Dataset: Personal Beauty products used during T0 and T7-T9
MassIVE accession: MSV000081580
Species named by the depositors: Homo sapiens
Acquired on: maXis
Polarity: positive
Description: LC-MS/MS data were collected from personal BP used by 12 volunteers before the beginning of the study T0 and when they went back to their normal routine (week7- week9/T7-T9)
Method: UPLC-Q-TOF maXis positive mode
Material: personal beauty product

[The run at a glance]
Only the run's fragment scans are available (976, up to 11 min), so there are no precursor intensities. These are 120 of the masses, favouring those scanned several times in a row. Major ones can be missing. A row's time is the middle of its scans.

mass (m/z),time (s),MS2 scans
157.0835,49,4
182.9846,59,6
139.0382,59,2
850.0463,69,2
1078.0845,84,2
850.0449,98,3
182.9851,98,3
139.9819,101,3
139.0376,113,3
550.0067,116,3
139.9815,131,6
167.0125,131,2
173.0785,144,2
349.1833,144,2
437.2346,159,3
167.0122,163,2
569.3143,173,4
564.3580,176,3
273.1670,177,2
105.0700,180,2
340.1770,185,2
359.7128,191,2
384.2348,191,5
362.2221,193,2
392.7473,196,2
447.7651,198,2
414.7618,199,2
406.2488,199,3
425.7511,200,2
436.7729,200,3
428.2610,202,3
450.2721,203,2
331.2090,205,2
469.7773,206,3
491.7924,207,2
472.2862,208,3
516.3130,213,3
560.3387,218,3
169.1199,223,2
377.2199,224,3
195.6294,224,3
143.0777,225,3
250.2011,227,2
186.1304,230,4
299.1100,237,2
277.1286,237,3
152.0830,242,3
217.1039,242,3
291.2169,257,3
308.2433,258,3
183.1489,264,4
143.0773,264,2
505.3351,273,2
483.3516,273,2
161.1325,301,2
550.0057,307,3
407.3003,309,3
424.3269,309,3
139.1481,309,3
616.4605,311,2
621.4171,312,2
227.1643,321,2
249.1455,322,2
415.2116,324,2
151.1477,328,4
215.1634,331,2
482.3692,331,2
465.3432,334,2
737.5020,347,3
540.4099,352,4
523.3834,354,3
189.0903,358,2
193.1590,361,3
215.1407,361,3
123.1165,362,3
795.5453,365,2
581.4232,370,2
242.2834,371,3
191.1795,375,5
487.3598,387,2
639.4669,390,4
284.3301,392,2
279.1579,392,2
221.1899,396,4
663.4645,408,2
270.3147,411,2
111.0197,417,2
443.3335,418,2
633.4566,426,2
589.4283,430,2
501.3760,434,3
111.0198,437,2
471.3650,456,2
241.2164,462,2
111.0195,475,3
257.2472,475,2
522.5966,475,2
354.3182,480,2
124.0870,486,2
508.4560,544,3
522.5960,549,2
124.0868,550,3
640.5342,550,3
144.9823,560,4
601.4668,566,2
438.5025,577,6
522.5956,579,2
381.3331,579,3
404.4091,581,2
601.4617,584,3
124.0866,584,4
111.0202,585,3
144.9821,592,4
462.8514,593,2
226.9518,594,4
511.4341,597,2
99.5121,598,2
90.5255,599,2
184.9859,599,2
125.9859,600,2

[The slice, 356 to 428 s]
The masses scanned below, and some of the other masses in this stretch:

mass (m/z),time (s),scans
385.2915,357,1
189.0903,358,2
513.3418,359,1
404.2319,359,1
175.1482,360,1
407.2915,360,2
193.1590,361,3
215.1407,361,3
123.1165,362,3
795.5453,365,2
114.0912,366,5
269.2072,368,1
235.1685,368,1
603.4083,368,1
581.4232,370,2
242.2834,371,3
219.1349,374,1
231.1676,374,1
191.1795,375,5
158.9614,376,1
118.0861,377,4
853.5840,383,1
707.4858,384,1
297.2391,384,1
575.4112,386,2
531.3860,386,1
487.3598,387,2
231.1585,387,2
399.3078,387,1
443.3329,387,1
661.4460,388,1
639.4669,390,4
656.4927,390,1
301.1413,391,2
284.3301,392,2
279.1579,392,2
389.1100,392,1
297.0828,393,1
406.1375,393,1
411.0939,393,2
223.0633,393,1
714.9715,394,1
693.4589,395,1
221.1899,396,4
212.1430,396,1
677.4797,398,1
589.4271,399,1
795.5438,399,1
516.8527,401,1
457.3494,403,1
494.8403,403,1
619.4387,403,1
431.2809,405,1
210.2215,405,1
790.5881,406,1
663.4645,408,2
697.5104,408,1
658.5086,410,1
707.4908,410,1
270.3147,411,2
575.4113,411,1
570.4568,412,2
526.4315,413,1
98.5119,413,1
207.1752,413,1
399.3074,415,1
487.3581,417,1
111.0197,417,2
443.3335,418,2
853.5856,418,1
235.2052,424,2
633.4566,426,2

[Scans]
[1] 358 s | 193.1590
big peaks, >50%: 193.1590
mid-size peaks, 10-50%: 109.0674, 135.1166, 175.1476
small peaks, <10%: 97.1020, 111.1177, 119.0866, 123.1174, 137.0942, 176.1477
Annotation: Composition C13H21O+; not identified further.

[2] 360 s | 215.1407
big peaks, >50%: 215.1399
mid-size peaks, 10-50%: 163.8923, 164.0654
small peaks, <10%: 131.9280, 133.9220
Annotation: Composition C13H20NaO+; not identified further. Another ion of the same compound would help confirm this.

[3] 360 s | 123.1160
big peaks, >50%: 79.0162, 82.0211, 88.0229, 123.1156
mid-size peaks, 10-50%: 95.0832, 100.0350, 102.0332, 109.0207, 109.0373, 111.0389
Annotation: Ion formula probably C9H15+. Possibly formed in the source. Much of the strong signal is not assigned to this ion.

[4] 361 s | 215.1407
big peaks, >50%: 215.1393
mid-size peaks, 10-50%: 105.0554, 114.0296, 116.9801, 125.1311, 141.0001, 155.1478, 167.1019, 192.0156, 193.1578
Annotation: Composition C13H20NaO+; not identified further. Another ion of the same compound would help confirm this. Much of the strong signal is not assigned to this ion.

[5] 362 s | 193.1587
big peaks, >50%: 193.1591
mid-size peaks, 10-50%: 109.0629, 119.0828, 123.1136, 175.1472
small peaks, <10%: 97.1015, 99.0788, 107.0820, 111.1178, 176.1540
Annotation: Composition C13H21O+; not identified further.

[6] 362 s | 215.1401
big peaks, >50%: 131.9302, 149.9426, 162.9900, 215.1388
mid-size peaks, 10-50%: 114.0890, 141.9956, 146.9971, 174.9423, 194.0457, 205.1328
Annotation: Composition C13H20NaO+; not identified further. Another ion of the same compound would help confirm this. Much of the strong signal is not assigned to this ion.

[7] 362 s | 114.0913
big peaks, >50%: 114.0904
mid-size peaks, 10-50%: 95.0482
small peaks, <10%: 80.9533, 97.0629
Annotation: Composition C6H12NO+; not identified further.

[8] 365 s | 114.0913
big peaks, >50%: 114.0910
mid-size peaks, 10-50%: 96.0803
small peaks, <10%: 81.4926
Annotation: Likely formula C6H11NO ([M+H]+, ion C6H12NO+). This scan alone may not settle the call.
Peak assignments: 96.0803: C6H10N+ (H2O lost); 114.0910: precursor
Possible structures for C6H11NO [M+H]+ (probability): Caprolactam, OC1=NCCCCC1 0.15; 2-Acetylpyrrolidine, CC(=O)C1CCCN1 0.05; 1-Methyl-4-piperidone, CN1CCC(=O)CC1 0.03; something else 0.77

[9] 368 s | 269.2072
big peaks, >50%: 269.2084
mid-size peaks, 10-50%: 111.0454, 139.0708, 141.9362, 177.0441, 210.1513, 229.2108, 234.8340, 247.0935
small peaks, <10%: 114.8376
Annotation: Composition C14H30NaO3+; not identified further. Another ion of the same compound would help confirm this.

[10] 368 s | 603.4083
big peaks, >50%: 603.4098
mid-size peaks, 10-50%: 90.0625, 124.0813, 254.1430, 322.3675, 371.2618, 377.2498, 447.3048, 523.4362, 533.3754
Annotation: Composition C30H60NaO10+; not identified further. Another ion of the same compound would help confirm this. Much of the strong signal is not assigned to this ion.

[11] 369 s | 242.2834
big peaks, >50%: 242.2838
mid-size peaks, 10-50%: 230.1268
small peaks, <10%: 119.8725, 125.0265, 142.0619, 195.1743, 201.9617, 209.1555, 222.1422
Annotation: Ion formula probably C16H36N+. This scan alone may not settle the call.

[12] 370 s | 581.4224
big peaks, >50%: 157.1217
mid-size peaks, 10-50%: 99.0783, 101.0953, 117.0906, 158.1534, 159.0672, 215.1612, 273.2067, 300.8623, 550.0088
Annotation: Composition C30H61O10+; not identified further. This scan alone may not settle the call. Much of the strong signal is not assigned to this ion.

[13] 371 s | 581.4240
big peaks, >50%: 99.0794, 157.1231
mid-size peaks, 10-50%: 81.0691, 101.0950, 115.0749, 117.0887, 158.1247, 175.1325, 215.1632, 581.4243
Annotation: Likely formula C30H60O10 ([M+H]+, ion C30H61O10+).
Peak assignments: 81.0691: C6H9+; 99.0794: C6H11O+; 101.0950: C6H13O+; 115.0749: C6H11O2+; 157.1231: C9H17O2+; 175.1325: C9H19O3+; 215.1632: C12H23O3+; 581.4243: precursor
Possible structures (probability): C=CCOCC(C)OCC(C)OCC(C)OCC(C)OCC(C)OCC(C)OCC(C)OCC(C)OCC(C)O as [M+H]+ (in silico) 0.13; C=CCOC(C)COC(C)COC(C)COC(C)COC(C)COC(C)COC(C)COC(C)COC(C)CO as [M+H]+ (in silico) 0.04; PPG (10), CC(O)COC(C)COC(C)COC(C)COC(C)COC(C)COC(C)COC(C)COC(C)COC(C)CO as [M+H-H2O]+ 0.03; something else 0.80

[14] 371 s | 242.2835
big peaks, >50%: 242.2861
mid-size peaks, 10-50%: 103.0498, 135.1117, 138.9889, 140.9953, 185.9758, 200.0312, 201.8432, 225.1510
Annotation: Ion formula probably C16H36N+.

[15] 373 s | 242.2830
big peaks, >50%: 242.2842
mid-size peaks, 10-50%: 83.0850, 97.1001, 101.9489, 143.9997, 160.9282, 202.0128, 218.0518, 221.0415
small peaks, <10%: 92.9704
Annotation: Ion formula probably C16H36N+. This scan alone may not settle the call.

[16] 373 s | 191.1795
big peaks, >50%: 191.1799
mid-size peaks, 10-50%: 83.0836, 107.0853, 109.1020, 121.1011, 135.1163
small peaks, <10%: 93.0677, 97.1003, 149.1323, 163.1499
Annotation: Composition C14H23+; not identified further.
Peak assignments: 97.1003: C7H13+ (C7H10 lost); 107.0853: C8H11+ (C6H12 lost); 109.1020: C8H13+ (C6H10 lost); 121.1011: C9H13+ (C5H10 lost); 135.1163: C10H15+ (C4H8 lost); 149.1323: C11H17+ (C3H6 lost); 191.1799: precursor

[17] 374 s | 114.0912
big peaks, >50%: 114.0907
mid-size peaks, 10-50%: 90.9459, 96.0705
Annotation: Composition C6H12NO+; not identified further.

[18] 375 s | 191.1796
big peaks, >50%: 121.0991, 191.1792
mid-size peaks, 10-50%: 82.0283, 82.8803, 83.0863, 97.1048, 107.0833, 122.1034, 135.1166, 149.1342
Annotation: Composition C14H23+; not identified further.

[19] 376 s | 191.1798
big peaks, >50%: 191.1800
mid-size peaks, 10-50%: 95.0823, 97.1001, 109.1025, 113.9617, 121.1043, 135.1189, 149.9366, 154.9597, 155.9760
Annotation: Composition C14H23+; not identified further. This scan alone may not settle the call. Much of the strong signal is not assigned to this ion.

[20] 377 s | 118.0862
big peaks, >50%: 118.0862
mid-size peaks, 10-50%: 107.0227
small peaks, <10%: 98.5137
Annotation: Ion formula probably C5H12NO2+. This scan alone may not settle the call.

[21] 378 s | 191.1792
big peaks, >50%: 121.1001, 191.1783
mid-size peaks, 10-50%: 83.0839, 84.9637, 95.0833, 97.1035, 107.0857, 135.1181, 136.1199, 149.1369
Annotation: Composition C14H23+; not identified further. Much of the strong signal is not assigned to this ion.

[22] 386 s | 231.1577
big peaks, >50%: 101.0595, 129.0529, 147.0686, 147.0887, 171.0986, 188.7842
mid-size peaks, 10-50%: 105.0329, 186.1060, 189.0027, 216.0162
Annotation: Ion formula probably C12H23O4+. Much of the strong signal is not assigned to this ion.

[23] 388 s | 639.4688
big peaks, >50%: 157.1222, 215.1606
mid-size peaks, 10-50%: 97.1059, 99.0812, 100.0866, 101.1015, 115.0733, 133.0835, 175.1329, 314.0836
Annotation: Ion formula probably C33H67O11+. This scan alone may not settle the call. Much of the strong signal is not assigned to this ion.

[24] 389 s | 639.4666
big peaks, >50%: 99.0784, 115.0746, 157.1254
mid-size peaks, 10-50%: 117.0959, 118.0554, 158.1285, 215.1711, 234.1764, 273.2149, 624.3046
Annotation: Ion formula probably C33H67O11+. This scan alone may not settle the call. Much of the strong signal is not assigned to this ion.

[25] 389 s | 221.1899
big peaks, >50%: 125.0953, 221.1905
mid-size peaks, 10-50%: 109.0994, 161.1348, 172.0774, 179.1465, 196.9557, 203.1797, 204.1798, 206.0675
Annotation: Composition C15H25O+; not identified further. Much of the strong signal is not assigned to this ion.

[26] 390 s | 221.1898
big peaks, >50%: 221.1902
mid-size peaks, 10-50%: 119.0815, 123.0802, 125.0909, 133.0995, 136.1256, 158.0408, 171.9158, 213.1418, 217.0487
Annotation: Composition C15H25O+; not identified further. Much of the strong signal is not assigned to this ion.

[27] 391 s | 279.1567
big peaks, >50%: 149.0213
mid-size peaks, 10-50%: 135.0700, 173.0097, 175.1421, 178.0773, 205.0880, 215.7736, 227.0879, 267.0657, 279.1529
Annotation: Composition C16H23O4+; not identified further. This scan alone may not settle the call. Much of the strong signal is not assigned to this ion.

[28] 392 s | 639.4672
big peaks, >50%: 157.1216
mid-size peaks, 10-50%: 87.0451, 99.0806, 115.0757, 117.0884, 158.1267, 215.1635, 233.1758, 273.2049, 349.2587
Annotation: Likely formula C33H66O11 ([M+H]+, ion C33H67O11+).
Peak assignments: 87.0451: C4H7O2+; 99.0806: C6H11O+; 115.0757: C6H11O2+; 157.1216: C9H17O2+; 215.1635: C12H23O3+; 233.1758: C12H25O4+; 273.2049: C15H29O4+; 349.2587: C18H37O6+

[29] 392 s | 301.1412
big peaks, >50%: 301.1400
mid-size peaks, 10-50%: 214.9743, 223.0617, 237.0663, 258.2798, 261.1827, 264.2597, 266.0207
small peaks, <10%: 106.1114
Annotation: Composition C16H22NaO4+; not identified further. Another ion of the same compound would help confirm this. Much of the strong signal is not assigned to this ion.

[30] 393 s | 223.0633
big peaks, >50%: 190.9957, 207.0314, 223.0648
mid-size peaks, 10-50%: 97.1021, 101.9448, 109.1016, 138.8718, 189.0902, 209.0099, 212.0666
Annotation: Low-mass fragments fit 97.1021 C7H13+.

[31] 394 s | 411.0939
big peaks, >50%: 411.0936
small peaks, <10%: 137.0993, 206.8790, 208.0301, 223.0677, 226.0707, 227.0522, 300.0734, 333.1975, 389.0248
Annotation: Ion formula probably C20H15F3N2NaO3+. Another ion of the same compound would help confirm this.
Peak assignments: 227.0522: C11H9F2O3+ (C9H6FN2Na lost); 411.0936: precursor

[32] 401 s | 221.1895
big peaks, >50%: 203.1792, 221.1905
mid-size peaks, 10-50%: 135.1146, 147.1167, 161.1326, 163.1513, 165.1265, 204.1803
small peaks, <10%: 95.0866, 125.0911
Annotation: Composition C15H25O+; not identified further.
Peak assignments: 95.0866: C7H11+ (C8H14O lost); 147.1167: C11H15+ (C4H10O lost); 161.1326: C12H17+ (C3H8O lost); 165.1265: C11H17O+ (C4H8 lost); 203.1792: C15H23+ (H2O lost); 221.1905: precursor

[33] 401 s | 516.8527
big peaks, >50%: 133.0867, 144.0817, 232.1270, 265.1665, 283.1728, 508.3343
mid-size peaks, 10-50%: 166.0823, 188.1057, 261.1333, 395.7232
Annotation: Low-mass fragments fit 144.0817 C10H10N+.

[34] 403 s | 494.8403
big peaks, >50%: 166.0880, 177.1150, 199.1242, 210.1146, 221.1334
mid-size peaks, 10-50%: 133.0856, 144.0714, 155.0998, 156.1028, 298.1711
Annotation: Low-mass fragments fit 156.1028 C8H14NO2+.

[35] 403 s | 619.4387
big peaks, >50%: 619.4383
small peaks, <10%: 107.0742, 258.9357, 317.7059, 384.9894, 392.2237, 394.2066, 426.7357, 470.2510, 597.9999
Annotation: Ion formula probably C31H64NaO10+. Another ion of the same compound would help confirm this.

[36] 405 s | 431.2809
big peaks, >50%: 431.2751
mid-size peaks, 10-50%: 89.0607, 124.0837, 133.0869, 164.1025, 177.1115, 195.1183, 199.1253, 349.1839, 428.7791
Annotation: Low-mass fragments fit 89.0607 C4H9O2+.

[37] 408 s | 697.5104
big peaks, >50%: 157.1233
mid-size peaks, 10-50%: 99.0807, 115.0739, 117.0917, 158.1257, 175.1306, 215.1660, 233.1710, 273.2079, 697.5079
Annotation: Ion formula probably C36H73O12+.
Peak assignments: 99.0807: C6H11O+; 115.0739: C6H11O2+; 117.0917: C6H13O2+; 157.1233: C9H17O2+; 273.2079: C15H29O4+; 697.5079: precursor
Possible structures (probability): C=CCOCC(C)OCC(C)OCC(C)OCC(C)OCC(C)OCC(C)OCC(C)OCC(C)OCC(C)OCC(C)OCC(C)O as [M+H]+ (in silico) 0.13; PPG (12), CC(O)COC(C)COC(C)COC(C)COC(C)COC(C)COC(C)COC(C)COC(C)COC(C)COC(C)COC(C)CO as [M+H-H2O]+ 0.03; C=CCOC(C)COC(C)COC(C)COC(C)COC(C)COC(C)COC(C)COC(C)COC(C)COC(C)COC(C)CO as [M+H]+ (in silico) 0.03; something else 0.81

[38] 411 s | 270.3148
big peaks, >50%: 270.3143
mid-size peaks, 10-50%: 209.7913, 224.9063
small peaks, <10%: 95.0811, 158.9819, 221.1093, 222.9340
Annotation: Composition C18H40N+; not identified further. This scan alone may not settle the call.

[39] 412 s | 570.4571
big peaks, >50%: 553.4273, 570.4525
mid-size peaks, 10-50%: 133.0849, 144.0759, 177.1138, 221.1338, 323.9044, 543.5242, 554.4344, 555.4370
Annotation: Ion formula probably C29H64NO9+. This spectrum alone may not be enough to confirm it.

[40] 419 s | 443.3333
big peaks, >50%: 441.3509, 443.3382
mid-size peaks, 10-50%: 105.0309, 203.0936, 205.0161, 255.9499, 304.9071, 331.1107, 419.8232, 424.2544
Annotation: Ion formula probably C23H48NaO6+. Another ion of the same compound would help confirm this. Much of the strong signal is not assigned to this ion.

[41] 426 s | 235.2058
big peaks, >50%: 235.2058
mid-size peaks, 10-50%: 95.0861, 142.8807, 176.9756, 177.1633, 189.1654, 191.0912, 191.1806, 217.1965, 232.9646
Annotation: Composition C16H27O+; not identified further.

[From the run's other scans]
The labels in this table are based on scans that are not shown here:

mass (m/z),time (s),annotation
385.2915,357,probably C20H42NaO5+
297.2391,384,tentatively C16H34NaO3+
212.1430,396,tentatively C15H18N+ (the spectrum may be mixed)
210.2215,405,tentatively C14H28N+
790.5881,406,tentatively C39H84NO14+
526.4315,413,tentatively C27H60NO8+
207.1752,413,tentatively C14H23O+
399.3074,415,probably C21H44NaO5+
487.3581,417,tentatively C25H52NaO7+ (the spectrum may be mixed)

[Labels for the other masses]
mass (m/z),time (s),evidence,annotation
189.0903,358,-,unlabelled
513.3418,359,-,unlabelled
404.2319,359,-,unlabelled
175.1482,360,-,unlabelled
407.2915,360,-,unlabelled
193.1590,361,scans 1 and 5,probably C13H21O+
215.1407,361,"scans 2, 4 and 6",probably C13H20NaO+
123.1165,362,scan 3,tentatively C9H15+ (the spectrum may be mixed)
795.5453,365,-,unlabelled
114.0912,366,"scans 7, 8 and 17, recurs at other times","probably C6H11NO [M+H]+ (perhaps background, or a peak's tail)"
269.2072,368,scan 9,probably C14H30NaO3+
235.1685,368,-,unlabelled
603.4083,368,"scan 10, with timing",probably [M+Na]+ of the molecule that gives 581.4232 (C30H60O10)
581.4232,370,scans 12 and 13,probably C30H60O10 [M+H]+
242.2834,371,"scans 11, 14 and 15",tentatively C16H36N+
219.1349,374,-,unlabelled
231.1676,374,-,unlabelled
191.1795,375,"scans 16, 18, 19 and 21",C14H23+
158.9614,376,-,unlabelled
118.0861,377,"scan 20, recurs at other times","tentatively C5H12NO2+ (perhaps background, or a peak's tail)"
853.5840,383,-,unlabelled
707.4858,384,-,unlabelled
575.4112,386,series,"probably an ethoxylated polymer, in a series 44.026 Da apart in neutral mass"
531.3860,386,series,"probably an ethoxylated polymer, in a series 44.026 Da apart in neutral mass"
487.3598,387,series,"probably an ethoxylated polymer, in a series 44.026 Da apart in neutral mass"
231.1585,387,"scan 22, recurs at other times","tentatively C12H23O4+ (the spectrum may be mixed) (perhaps background, or a peak's tail)"
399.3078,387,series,"probably an ethoxylated polymer, in a series 44.026 Da apart in neutral mass"
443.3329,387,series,"probably an ethoxylated polymer, in a series 44.026 Da apart in neutral mass"
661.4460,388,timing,probably [M+Na]+ of the molecule that gives 639.4669 (C33H66O11)
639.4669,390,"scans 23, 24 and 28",probably C33H66O11 [M+H]+
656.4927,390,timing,probably [M+NH4]+ of the molecule that gives 639.4669 (C33H66O11)
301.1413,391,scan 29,probably C16H22NaO4+ (the spectrum may be mixed)
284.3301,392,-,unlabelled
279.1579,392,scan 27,probably C16H23O4+ (the spectrum may be mixed)
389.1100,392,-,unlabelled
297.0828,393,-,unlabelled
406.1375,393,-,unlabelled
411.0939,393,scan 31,tentatively C20H15F3N2NaO3+
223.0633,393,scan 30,unlabelled
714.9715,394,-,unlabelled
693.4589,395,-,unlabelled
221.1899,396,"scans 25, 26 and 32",probably C15H25O+ (the spectrum may be mixed)
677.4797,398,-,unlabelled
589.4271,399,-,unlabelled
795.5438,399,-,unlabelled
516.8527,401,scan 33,unlabelled
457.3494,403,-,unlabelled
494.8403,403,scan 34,unlabelled
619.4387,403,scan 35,"tentatively C31H64NaO10+, in a PEG-type series, so probably a contaminant"
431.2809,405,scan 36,unlabelled
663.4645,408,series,"probably an ethoxylated polymer, in a series 44.026 Da apart in neutral mass"
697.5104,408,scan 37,tentatively C36H73O12+
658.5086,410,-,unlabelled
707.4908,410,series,"probably an ethoxylated polymer, in a series 44.026 Da apart in neutral mass"
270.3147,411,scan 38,probably C18H40N+
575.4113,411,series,"probably an ethoxylated polymer, in a series 44.026 Da apart in neutral mass"
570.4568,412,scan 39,tentatively C29H64NO9+
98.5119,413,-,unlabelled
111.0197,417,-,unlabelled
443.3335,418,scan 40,tentatively C23H48NaO6+ (the spectrum may be mixed)
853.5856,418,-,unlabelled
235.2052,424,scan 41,probably C16H27O+
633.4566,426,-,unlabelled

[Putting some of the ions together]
- At 370 s, 2 masses probably come from one molecule, C30H60O10: 581.4232 [M+H]+ and 603.4083 [M+Na]+.
- At 390 s, 3 masses probably come from one molecule, C33H66O11: 639.4669 [M+H]+, 661.4460 [M+Na]+ and 656.4927 [M+NH4]+.